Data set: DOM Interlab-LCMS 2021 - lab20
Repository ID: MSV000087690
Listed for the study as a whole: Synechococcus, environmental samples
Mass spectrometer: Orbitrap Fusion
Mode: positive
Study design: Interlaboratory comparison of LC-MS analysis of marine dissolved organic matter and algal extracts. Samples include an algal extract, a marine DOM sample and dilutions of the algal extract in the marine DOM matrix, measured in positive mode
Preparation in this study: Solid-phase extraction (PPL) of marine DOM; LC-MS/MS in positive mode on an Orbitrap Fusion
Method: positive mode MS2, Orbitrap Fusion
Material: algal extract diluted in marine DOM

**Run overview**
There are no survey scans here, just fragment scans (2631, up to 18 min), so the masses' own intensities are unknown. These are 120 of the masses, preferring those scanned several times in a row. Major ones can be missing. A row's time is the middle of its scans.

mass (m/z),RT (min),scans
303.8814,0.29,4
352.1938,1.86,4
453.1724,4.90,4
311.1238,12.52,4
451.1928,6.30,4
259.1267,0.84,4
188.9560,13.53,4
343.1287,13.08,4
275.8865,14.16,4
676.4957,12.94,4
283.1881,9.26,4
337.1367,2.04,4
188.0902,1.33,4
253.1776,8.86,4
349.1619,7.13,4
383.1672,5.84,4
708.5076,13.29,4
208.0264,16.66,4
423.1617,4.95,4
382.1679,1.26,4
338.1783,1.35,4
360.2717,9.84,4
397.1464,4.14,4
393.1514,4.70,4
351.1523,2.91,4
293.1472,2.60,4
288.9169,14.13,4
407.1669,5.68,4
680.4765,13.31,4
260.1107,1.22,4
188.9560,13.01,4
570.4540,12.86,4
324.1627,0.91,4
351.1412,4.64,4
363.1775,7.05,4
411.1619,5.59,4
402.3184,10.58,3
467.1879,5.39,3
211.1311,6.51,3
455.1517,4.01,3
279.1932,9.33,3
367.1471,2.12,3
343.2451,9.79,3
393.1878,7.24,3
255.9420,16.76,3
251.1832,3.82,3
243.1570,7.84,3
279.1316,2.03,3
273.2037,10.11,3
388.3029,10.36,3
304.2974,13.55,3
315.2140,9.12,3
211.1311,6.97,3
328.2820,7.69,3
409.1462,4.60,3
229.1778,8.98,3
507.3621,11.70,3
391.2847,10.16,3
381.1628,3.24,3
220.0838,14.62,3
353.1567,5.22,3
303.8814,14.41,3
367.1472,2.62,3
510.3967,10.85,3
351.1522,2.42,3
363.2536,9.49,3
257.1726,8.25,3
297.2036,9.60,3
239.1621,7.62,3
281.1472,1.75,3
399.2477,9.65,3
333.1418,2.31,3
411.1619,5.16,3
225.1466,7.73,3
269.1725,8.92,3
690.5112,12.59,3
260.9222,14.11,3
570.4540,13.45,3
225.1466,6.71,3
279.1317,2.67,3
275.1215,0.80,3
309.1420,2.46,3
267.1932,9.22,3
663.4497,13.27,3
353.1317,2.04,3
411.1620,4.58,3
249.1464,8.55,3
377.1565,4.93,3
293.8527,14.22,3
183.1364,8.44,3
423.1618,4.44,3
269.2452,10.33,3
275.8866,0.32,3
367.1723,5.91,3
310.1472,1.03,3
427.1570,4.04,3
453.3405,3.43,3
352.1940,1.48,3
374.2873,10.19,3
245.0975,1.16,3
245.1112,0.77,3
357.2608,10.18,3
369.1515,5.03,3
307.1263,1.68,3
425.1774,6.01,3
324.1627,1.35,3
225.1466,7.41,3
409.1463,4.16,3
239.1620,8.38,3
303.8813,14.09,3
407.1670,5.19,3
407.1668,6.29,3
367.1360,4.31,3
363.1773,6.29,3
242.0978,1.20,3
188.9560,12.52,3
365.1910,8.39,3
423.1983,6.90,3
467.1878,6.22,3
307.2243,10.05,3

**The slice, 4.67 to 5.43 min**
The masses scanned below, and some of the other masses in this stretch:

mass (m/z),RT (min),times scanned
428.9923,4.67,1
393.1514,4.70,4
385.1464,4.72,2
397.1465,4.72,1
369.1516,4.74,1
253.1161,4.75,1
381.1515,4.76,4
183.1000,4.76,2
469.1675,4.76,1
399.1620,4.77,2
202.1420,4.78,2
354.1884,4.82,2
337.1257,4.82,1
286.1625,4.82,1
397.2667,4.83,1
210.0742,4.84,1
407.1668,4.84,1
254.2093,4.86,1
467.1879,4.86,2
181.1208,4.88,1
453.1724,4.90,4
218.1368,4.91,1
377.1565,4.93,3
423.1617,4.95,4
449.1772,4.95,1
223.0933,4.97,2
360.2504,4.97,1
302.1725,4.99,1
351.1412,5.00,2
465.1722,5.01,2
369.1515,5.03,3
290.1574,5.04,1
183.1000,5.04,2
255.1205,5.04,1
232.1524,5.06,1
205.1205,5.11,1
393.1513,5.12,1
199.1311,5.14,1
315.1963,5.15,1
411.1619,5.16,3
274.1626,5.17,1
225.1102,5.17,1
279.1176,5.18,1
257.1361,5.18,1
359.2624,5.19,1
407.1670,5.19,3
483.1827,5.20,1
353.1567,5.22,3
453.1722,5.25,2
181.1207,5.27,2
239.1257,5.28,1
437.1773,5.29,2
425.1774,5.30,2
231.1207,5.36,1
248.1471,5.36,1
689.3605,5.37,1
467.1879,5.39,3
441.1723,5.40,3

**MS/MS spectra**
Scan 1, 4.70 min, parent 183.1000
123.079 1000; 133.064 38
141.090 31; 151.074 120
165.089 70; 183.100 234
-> Ion formula C10H15O3+; adduct and structure open.
Assigned peaks: 183.100 = C10H15O3+ precursor | 165.089 = C10H13O2+ loss of H2O | 151.074 = C9H11O2+ loss of CH4O | 123.079 = C8H11O+ loss of C2H4O2

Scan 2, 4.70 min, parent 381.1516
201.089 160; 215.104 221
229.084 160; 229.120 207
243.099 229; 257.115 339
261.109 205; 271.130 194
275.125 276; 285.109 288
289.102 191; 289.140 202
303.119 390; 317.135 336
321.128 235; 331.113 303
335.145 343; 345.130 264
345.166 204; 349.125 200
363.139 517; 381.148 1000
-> Ion formula C19H25O8+; adduct and structure open.
Assigned peaks: 381.148 = C19H25O8+ precursor | 363.139 = C19H23O7+ loss of H2O | 349.125 = C18H21O7+ loss of CH4O | 345.130 = C19H21O6+ loss of 2 H2O | 335.145 = C18H23O6+ loss of CH2O2 | 317.135 = C18H21O5+ loss of CH2O2 + H2O | 303.119 = C17H19O5+ loss of C2H6O3 | 289.140 = C17H21O4+ loss of C2H4O4 | 285.109 = C17H17O4+ | 275.125 = C16H19O4+ | 271.130 = C17H19O3+ | 261.109 = C15H17O4+ | 257.115 = C16H17O3+ | 243.099 = C15H15O3+ | 229.120 = C15H17O2+ | 229.084 = C14H13O3+ | 215.104 = C14H15O2+ | 201.089 = C13H13O2+

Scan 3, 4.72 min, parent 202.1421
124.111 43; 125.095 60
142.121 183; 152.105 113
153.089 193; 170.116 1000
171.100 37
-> Ion formula C10H20NO3+; adduct and structure open.
Assigned peaks: 170.116 = C9H16NO2+ loss of CH4O | 153.089 = C9H13O2+ | 152.105 = C9H14NO+ | 142.121 = C8H16NO+ loss of C2H4O2 | 125.095 = C8H13O+ loss of C2H7NO2 | 124.111 = C8H14N+ loss of C2H6O3

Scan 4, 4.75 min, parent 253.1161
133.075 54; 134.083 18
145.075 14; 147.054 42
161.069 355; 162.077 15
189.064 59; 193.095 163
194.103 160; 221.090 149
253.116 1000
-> Ion formula C12H17N2O4+; adduct and structure open.
Assigned peaks: 253.116 = C12H17N2O4+ precursor | 221.090 = C11H13N2O3+ loss of CH4O | 194.103 = C10H14N2O2+• | 193.095 = C10H13N2O2+ loss of C2H4O2 | 189.064 = C10H9N2O2+ | 161.069 = C9H9N2O+ loss of C3H8O3 | 147.054 = C8H7N2O+ | 133.075 = C8H9N2+

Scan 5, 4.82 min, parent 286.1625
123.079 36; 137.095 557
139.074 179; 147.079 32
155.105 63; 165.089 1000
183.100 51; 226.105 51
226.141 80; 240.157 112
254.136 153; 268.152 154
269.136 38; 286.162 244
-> Ion formula C14H24NO5+; adduct and structure open.
Assigned peaks: 286.162 = C14H24NO5+ precursor | 268.152 = C14H22NO4+ loss of H2O | 254.136 = C13H20NO4+ loss of CH4O | 240.157 = C13H22NO3+ loss of CH2O2 | 226.141 = C12H20NO3+ loss of C2H4O2 | 226.105 = C11H16NO4+ loss of C3H8O | 183.100 = C10H15O3+ | 165.089 = C10H13O2+ | 155.105 = C9H15O2+ | 139.074 = C8H11O2+ | 137.095 = C9H13O+

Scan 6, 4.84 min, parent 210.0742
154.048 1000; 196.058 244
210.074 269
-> Ion formula C10H12NO4+; adduct and structure open.
Assigned peaks: 210.074 = C10H12NO4+ precursor | 196.058 = C9H10NO4+ loss of CH2 | 154.048 = C7H8NO3+ loss of C3H4O

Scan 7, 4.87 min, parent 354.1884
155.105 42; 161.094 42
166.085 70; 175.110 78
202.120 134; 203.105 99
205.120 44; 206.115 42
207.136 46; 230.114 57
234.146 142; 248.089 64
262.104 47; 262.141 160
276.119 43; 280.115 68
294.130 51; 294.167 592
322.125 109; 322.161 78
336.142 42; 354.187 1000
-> Ion formula C18H28NO6+; adduct and structure open.
Assigned peaks: 354.187 = C18H28NO6+ precursor | 322.161 = C17H24NO5+ loss of CH4O | 294.167 = C16H24NO4+ loss of C2H4O2 | 294.130 = C15H20NO5+ loss of C3H8O | 280.115 = C14H18NO5+ loss of C4H10O | 262.141 = C15H20NO3+ loss of C3H8O3 | 234.146 = C14H20NO2+ | 207.136 = C13H19O2+ | 206.115 = C12H16NO2+ | 205.120 = C13H17O2+ | 203.105 = C13H15O2+ | 202.120 = C13H16NO+ | 175.110 = C12H15O+ | 166.085 = C9H12NO2+ | 161.094 = C11H13O+ | 155.105 = C9H15O2+

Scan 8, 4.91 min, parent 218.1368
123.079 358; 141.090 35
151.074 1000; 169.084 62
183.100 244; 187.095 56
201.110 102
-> Ion formula C10H20NO4+; adduct and structure open.
Assigned peaks: 201.110 = C10H17O4+ loss of NH3 | 187.095 = C9H15O4+ loss of CH5N | 183.100 = C10H15O3+ loss of H2O + NH3 | 169.084 = C9H13O3+ | 151.074 = C9H11O2+ | 123.079 = C8H11O+

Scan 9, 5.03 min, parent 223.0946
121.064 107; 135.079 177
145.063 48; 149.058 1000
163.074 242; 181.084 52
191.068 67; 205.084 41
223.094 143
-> Ion formula C12H15O4+; adduct and structure open.
Assigned peaks: 223.094 = C12H15O4+ precursor | 205.084 = C12H13O3+ loss of H2O | 191.068 = C11H11O3+ loss of CH4O | 181.084 = C10H13O3+ loss of C2H2O | 163.074 = C10H11O2+ loss of C2H4O2 | 149.058 = C9H9O2+ loss of C3H6O2 | 145.063 = C10H9O+ loss of C2H6O3 | 135.079 = C9H11O+ loss of C3H4O3 | 121.064 = C8H9O+

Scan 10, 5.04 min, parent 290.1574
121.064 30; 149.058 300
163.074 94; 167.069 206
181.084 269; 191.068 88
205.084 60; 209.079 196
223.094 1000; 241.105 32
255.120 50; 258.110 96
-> C13H24NO6+; most likely C13H20O6 as [M+NH4]+. No structure assigned.
Assigned peaks: 255.120 = C13H19O5+ loss of H2O + NH3 | 223.094 = C12H15O4+ | 209.079 = C11H13O4+ | 205.084 = C12H13O3+ | 191.068 = C11H11O3+ | 181.084 = C10H13O3+ | 163.074 = C10H11O2+ | 149.058 = C9H9O2+

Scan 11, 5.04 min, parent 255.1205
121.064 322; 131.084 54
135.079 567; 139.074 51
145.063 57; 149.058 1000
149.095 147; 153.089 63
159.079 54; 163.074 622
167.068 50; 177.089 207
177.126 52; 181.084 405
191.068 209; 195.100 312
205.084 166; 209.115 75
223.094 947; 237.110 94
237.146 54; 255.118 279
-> Appears at about the same time as scan 10, and together they fit one molecule, C13H20O6, as [M+NH4]+ there and [M+H-H2O]+ here. The ion is then C13H19O5+.
Assigned peaks: 255.118 = C13H19O5+ precursor | 237.110 = C13H17O4+ loss of H2O | 223.094 = C12H15O4+ loss of CH4O | 209.115 = C12H17O3+ loss of CH2O2 | 205.084 = C12H13O3+ | 195.100 = C11H15O3+ loss of C2H4O2 | 191.068 = C11H11O3+ | 181.084 = C10H13O3+ loss of C3H6O2 | 177.126 = C12H17O+ loss of CH2O4 | 177.089 = C11H13O2+ loss of C2H6O3 | 167.068 = C9H11O3+ loss of C4H8O2 | 163.074 = C10H11O2+ loss of C3H8O3 | 159.079 = C11H11O+ | 153.089 = C9H13O2+ | 149.095 = C10H13O+ | 149.058 = C9H9O2+ | 145.063 = C10H9O+ | 139.074 = C8H11O2+ | 135.079 = C9H11O+ | 131.084 = C10H11+ | 121.064 = C8H9O+

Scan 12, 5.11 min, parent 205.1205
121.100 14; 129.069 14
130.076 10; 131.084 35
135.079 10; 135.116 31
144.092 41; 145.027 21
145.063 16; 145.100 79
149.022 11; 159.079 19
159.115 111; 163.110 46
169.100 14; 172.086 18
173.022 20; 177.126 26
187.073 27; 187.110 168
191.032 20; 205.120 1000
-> Ion formula C13H17O2+; adduct and structure open.
Assigned peaks: 205.120 = C13H17O2+ precursor | 187.110 = C13H15O+ loss of H2O | 177.126 = C12H17O+ loss of CO | 172.086 = C12H12O+• | 169.100 = C13H13+ loss of 2 H2O | 163.110 = C11H15O+ loss of C2H2O | 159.115 = C12H15+ loss of CH2O2 | 159.079 = C11H11O+ loss of C2H6O | 145.100 = C11H13+ loss of C2H4O2 | 145.063 = C10H9O+ loss of C3H8O | 144.092 = C11H12+• | 135.116 = C10H15+ loss of C3H2O2 | 135.079 = C9H11O+ loss of C4H6O | 131.084 = C10H11+ loss of C3H6O2 | 129.069 = C10H9+ loss of C3H8O2 | 121.100 = C9H13+ loss of C4H4O2

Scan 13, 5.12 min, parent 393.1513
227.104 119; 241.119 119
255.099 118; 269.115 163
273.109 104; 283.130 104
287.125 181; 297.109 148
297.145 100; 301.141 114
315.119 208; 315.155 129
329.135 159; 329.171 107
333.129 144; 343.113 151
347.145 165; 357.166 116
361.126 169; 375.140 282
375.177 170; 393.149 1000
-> Ion formula C20H25O8+; adduct and structure open.
Assigned peaks: 393.149 = C20H25O8+ precursor | 375.140 = C20H23O7+ loss of H2O | 361.126 = C19H21O7+ loss of CH4O | 347.145 = C19H23O6+ loss of CH2O2 | 343.113 = C19H19O6+ | 329.135 = C19H21O5+ loss of CH2O2 + H2O | 315.155 = C19H23O4+ loss of CH2O4 | 315.119 = C18H19O5+ loss of C2H6O3 | 301.141 = C18H21O4+ loss of C2H4O4 | 297.145 = C19H21O3+ loss of CH4O5 | 297.109 = C18H17O4+ | 287.125 = C17H19O4+ | 283.130 = C18H19O3+ | 273.109 = C16H17O4+ | 269.115 = C17H17O3+ | 255.099 = C16H15O3+ | 241.119 = C16H17O2+ | 227.104 = C15H15O2+

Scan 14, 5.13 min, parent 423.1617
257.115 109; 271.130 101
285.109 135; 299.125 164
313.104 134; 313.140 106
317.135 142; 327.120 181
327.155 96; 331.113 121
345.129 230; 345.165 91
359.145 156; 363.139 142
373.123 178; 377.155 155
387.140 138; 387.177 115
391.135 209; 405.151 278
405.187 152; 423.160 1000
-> C21H27O9+; most likely C21H26O9 as [M+H]+. No structure assigned.
Assigned peaks: 423.160 = C21H27O9+ precursor | 405.151 = C21H25O8+ loss of H2O | 391.135 = C20H23O8+ loss of CH4O | 387.140 = C21H23O7+ loss of 2 H2O | 377.155 = C20H25O7+ loss of CH2O2 | 373.123 = C20H21O7+ | 363.139 = C19H23O7+ loss of C2H4O2 | 359.145 = C20H23O6+ loss of CH2O2 + H2O | 345.165 = C20H25O5+ loss of CH2O4 | 345.129 = C19H21O6+ loss of C2H6O3 | 331.113 = C18H19O6+ loss of C3H8O3 | 327.155 = C20H23O4+ loss of CH4O5 | 327.120 = C19H19O5+ | 317.135 = C18H21O5+ | 313.140 = C19H21O4+ | 313.104 = C18H17O5+ | 299.125 = C18H19O4+ | 285.109 = C17H17O4+ | 271.130 = C17H19O3+ | 257.115 = C16H17O3+

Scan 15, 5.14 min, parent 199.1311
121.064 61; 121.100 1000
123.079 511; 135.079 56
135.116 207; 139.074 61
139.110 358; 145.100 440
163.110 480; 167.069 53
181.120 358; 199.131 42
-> Ion formula C11H19O3+; adduct and structure open.
Assigned peaks: 199.131 = C11H19O3+ precursor | 181.120 = C11H17O2+ loss of H2O | 163.110 = C11H15O+ loss of 2 H2O | 145.100 = C11H13+ loss of 3 H2O | 139.110 = C9H15O+ loss of C2H4O2 | 139.074 = C8H11O2+ loss of C3H8O | 135.116 = C10H15+ loss of CH2O2 + H2O | 135.079 = C9H11O+ | 123.079 = C8H11O+ loss of C3H8O2 | 121.100 = C9H13+ loss of C2H6O3 | 121.064 = C8H9O+

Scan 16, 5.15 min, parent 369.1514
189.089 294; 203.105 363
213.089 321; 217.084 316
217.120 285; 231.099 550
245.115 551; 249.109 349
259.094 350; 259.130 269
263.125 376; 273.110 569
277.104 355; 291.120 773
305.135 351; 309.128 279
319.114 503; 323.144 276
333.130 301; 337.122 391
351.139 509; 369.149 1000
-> C18H25O8+; most likely C18H24O8 as [M+H]+. No structure assigned.
Assigned peaks: 369.149 = C18H25O8+ precursor | 351.139 = C18H23O7+ loss of H2O | 333.130 = C18H21O6+ loss of 2 H2O | 319.114 = C17H19O6+ | 305.135 = C17H21O5+ loss of CH2O2 + H2O | 291.120 = C16H19O5+ loss of C2H6O3 | 277.104 = C15H17O5+ loss of C3H8O3 | 273.110 = C16H17O4+ | 263.125 = C15H19O4+ | 259.130 = C16H19O3+ | 259.094 = C15H15O4+ | 249.109 = C14H17O4+ | 245.115 = C15H17O3+ | 231.099 = C14H15O3+ | 217.120 = C14H17O2+ | 217.084 = C13H13O3+ | 203.105 = C13H15O2+ | 189.089 = C12H13O2+

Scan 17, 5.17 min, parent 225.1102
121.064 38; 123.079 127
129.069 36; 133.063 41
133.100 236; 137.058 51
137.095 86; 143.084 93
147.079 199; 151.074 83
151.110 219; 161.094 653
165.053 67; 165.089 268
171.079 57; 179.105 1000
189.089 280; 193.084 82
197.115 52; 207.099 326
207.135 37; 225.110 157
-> Ion formula C12H17O4+; adduct and structure open.
Assigned peaks: 225.110 = C12H17O4+ precursor | 207.099 = C12H15O3+ loss of H2O | 197.115 = C11H17O3+ loss of CO | 193.084 = C11H13O3+ loss of CH4O | 189.089 = C12H13O2+ loss of 2 H2O | 179.105 = C11H15O2+ loss of CH2O2 | 171.079 = C12H11O+ loss of 3 H2O | 165.089 = C10H13O2+ loss of C2H4O2 | 165.053 = C9H9O3+ loss of C3H8O | 161.094 = C11H13O+ loss of CH2O2 + H2O | 151.110 = C10H15O+ loss of C2H2O3 | 151.074 = C9H11O2+ loss of C3H6O2 | 147.079 = C10H11O+ loss of C2H6O3 | 143.084 = C11H11+ | 137.095 = C9H13O+ loss of C3H4O3 | 137.058 = C8H9O2+ loss of C4H8O2 | 133.100 = C10H13+ loss of C2H4O4 | 133.063 = C9H9O+ loss of C3H8O3 | 123.079 = C8H11O+

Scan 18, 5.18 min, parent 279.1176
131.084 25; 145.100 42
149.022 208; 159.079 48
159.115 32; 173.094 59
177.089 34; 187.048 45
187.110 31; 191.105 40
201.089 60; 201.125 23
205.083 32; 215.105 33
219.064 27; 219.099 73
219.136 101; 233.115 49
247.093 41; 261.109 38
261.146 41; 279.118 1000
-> Ion formula C13H20NaO5+; adduct and structure open. This ion alone may not settle the call.
Assigned peaks: 279.118 = C13H20NaO5+ precursor | 219.099 = C13H15O3+ | 205.083 = C12H13O3+ | 201.089 = C13H13O2+ | 191.105 = C12H15O2+ | 187.110 = C13H15O+ | 177.089 = C11H13O2+ | 173.094 = C12H13O+ | 159.115 = C12H15+ | 159.079 = C11H11O+ | 149.022 = C8H5O3+ | 145.100 = C11H13+ | 131.084 = C10H11+

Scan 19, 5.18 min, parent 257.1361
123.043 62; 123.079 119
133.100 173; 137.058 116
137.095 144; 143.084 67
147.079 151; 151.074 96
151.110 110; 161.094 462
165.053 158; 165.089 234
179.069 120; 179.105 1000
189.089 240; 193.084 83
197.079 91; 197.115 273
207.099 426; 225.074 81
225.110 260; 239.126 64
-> C13H21O5+; most likely C13H20O5 as [M+H]+. No structure assigned.
Assigned peaks: 239.126 = C13H19O4+ loss of H2O | 225.110 = C12H17O4+ loss of CH4O | 207.099 = C12H15O3+ | 197.115 = C11H17O3+ loss of C2H4O2 | 197.079 = C10H13O4+ loss of C3H8O | 193.084 = C11H13O3+ | 189.089 = C12H13O2+ | 179.105 = C11H15O2+ loss of C2H6O3 | 179.069 = C10H11O3+ | 165.089 = C10H13O2+ loss of C3H8O3 | 161.094 = C11H13O+ | 151.110 = C10H15O+ | 151.074 = C9H11O2+ | 147.079 = C10H11O+ | 143.084 = C11H11+ | 137.095 = C9H13O+ | 137.058 = C8H9O2+ | 133.100 = C10H13+ | 123.079 = C8H11O+ | 123.043 = C7H7O2+

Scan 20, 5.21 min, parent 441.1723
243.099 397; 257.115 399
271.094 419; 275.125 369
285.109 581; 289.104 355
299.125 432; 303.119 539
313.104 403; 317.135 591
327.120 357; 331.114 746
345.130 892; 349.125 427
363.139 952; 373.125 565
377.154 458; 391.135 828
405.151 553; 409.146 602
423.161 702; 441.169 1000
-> C21H29O10+; most likely C21H28O10 as [M+H]+. No structure assigned.
Assigned peaks: 441.169 = C21H29O10+ precursor | 423.161 = C21H27O9+ loss of H2O | 409.146 = C20H25O9+ loss of CH4O | 405.151 = C21H25O8+ loss of 2 H2O | 391.135 = C20H23O8+ | 373.125 = C20H21O7+ | 363.139 = C19H23O7+ loss of C2H6O3 | 349.125 = C18H21O7+ loss of C3H8O3 | 345.130 = C19H21O6+ | 331.114 = C18H19O6+ | 327.120 = C19H19O5+ | 317.135 = C18H21O5+ | 313.104 = C18H17O5+ | 303.119 = C17H19O5+ | 299.125 = C18H19O4+ | 289.104 = C16H17O5+ | 275.125 = C16H19O4+ | 257.115 = C16H17O3+ | 243.099 = C15H15O3+

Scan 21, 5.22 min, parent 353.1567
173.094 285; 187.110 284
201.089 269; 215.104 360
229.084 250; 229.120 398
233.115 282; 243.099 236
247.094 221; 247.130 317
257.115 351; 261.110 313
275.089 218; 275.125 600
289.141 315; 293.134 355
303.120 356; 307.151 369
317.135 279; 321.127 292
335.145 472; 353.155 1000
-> C18H25O7+; most likely C18H24O7 as [M+H]+. No structure assigned.
Assigned peaks: 353.155 = C18H25O7+ precursor | 335.145 = C18H23O6+ loss of H2O | 317.135 = C18H21O5+ loss of 2 H2O | 307.151 = C17H23O5+ loss of CH2O2 | 303.120 = C17H19O5+ | 293.134 = C16H21O5+ loss of C2H4O2 | 289.141 = C17H21O4+ loss of CH2O2 + H2O | 275.125 = C16H19O4+ loss of C2H6O3 | 275.089 = C15H15O5+ | 261.110 = C15H17O4+ loss of C3H8O3 | 257.115 = C16H17O3+ | 247.130 = C15H19O3+ | 247.094 = C14H15O4+ | 243.099 = C15H15O3+ | 233.115 = C14H17O3+ | 229.120 = C15H17O2+ | 215.104 = C14H15O2+ | 201.089 = C13H13O2+ | 187.110 = C13H15O+ | 173.094 = C12H13O+

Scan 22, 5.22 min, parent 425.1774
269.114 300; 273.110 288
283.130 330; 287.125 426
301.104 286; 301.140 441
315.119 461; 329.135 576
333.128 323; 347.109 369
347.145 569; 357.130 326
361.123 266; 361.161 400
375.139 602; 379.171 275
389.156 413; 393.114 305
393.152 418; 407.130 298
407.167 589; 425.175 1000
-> C21H29O9+; most likely C21H28O9 as [M+H]+. No structure assigned.
Assigned peaks: 425.175 = C21H29O9+ precursor | 407.167 = C21H27O8+ loss of H2O | 393.152 = C20H25O8+ loss of CH4O | 389.156 = C21H25O7+ loss of 2 H2O | 379.171 = C20H27O7+ loss of CH2O2 | 375.139 = C20H23O7+ | 361.161 = C20H25O6+ loss of CH2O2 + H2O | 357.130 = C20H21O6+ | 347.145 = C19H23O6+ loss of C2H6O3 | 347.109 = C18H19O7+ | 329.135 = C19H21O5+ | 315.119 = C18H19O5+ | 301.140 = C18H21O4+ | 287.125 = C17H19O4+ | 283.130 = C18H19O3+ | 273.110 = C16H17O4+

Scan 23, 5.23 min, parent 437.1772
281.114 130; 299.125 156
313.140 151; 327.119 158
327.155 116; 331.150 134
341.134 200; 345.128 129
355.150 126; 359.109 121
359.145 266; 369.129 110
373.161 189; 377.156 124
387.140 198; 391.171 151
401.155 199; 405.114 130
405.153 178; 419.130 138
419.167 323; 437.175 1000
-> C22H29O9+; most likely C22H28O9 as [M+H]+. No structure assigned.
Assigned peaks: 437.175 = C22H29O9+ precursor | 419.167 = C22H27O8+ loss of H2O | 401.155 = C22H25O7+ loss of 2 H2O | 391.171 = C21H27O7+ loss of CH2O2 | 387.140 = C21H23O7+ | 377.156 = C20H25O7+ loss of C2H4O2 | 373.161 = C21H25O6+ loss of CH2O2 + H2O | 369.129 = C21H21O6+ | 359.145 = C20H23O6+ loss of C2H6O3 | 359.109 = C19H19O7+ | 355.150 = C21H23O5+ | 341.134 = C20H21O5+ | 327.155 = C20H23O4+ | 327.119 = C19H19O5+ | 313.140 = C19H21O4+ | 299.125 = C18H19O4+

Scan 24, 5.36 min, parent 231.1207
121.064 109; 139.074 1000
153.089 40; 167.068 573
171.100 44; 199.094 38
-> C11H19O5+; most likely C11H18O5 as [M+H]+. No structure assigned.
Assigned peaks: 171.100 = C9H15O3+ loss of C2H4O2 | 167.068 = C9H11O3+ | 153.089 = C9H13O2+ loss of C2H6O3 | 139.074 = C8H11O2+ loss of C3H8O3 | 121.064 = C8H9O+
Structure candidates for C11H18O5 [M+H]+, most likely first: dimethyl 4-oxononanedioate, COC(=O)CCCCC(=O)CCC(=O)OC, p=0.18 | none of these, p=0.82

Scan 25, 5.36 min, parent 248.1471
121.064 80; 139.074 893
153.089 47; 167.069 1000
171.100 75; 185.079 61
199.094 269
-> Comes out with scan 24, and together they fit one molecule, C11H18O5, as [M+H]+ there and [M+NH4]+ here. That would make the ion C11H22NO5+.
Assigned peaks: 199.094 = C10H15O4+ | 185.079 = C9H13O4+ | 171.100 = C9H15O3+ loss of C2H7NO2 | 167.069 = C9H11O3+ | 153.089 = C9H13O2+ | 139.074 = C8H11O2+ | 121.064 = C8H9O+

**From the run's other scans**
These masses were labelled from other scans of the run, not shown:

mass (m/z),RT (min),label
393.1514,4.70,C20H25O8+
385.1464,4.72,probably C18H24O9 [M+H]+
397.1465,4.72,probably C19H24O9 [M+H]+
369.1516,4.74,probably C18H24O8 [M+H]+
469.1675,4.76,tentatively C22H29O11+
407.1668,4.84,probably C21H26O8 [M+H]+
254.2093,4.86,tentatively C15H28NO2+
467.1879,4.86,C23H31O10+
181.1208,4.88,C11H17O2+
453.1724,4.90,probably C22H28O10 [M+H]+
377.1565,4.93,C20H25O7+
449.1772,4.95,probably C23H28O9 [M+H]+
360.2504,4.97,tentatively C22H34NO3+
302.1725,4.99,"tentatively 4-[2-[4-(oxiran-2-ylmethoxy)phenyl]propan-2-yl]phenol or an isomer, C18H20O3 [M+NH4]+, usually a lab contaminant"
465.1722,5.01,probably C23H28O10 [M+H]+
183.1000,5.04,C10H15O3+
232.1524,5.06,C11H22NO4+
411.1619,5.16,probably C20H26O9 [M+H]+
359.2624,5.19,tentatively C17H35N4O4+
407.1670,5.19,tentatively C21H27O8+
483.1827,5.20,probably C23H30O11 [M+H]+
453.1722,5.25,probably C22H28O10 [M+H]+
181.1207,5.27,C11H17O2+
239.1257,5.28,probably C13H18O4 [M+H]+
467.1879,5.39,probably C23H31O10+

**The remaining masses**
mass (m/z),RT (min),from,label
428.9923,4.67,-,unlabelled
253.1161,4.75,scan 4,C12H17N2O4+
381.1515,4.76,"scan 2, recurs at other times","C19H25O8+ (perhaps background, or a peak's tail)"
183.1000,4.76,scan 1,C10H15O3+
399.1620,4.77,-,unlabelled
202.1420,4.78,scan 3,C10H20NO3+
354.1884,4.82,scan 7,C18H28NO6+
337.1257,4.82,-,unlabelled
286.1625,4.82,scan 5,C14H24NO5+
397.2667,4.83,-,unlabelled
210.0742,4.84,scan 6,C10H12NO4+
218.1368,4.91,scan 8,C10H20NO4+
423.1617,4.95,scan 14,probably C21H26O9 [M+H]+
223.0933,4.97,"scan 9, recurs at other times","C12H15O4+ (perhaps background, or a peak's tail)"
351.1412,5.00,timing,probably [M+H-H2O]+ of the molecule that gives 369.1515 (C18H24O8)
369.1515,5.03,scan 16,probably C18H24O8 [M+H]+
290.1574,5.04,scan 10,probably C13H20O6 [M+NH4]+
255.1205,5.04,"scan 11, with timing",probably [M+H-H2O]+ of the molecule that gives 290.1574 (C13H20O6)
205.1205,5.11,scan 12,C13H17O2+
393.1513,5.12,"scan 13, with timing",probably [M+H-H2O]+ of the molecule that gives 411.1619 (C20H26O9)
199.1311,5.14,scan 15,C11H19O3+
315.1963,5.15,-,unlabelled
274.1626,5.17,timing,probably [M+NH4]+ of the molecule that gives 257.1361 (C13H20O5)
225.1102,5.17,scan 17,C12H17O4+
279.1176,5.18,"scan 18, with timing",probably [M+Na]+ of the molecule that gives 257.1361 (C13H20O5)
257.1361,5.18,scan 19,probably C13H20O5 [M+H]+
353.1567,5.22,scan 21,probably C18H24O7 [M+H]+
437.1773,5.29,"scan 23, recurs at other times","probably C22H28O9 [M+H]+ (perhaps background, or a peak's tail)"
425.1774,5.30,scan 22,probably C21H28O9 [M+H]+
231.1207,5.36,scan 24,probably C11H18O5 [M+H]+
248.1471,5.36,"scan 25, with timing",probably [M+NH4]+ of the molecule that gives 231.1207 (C11H18O5)
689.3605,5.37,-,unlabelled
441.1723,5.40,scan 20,probably C21H28O10 [M+H]+

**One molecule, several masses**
- At 5.03 min, 2 masses probably come from one molecule, C18H24O8: 369.1515 [M+H]+ and 351.1412 [M+H-H2O]+.
- At 5.04 min, 2 masses probably come from one molecule, C13H20O6: 290.1574 [M+NH4]+ and 255.1205 [M+H-H2O]+.
- At 5.16 min, 2 masses probably come from one molecule, C20H26O9: 411.1619 [M+H]+ and 393.1513 [M+H-H2O]+.
- At 5.18 min, 3 masses probably come from one molecule, C13H20O5: 257.1361 [M+H]+, 279.1176 [M+Na]+ and 274.1626 [M+NH4]+.
- At 5.36 min, 2 masses probably come from one molecule, C11H18O5: 231.1207 [M+H]+ and 248.1471 [M+NH4]+.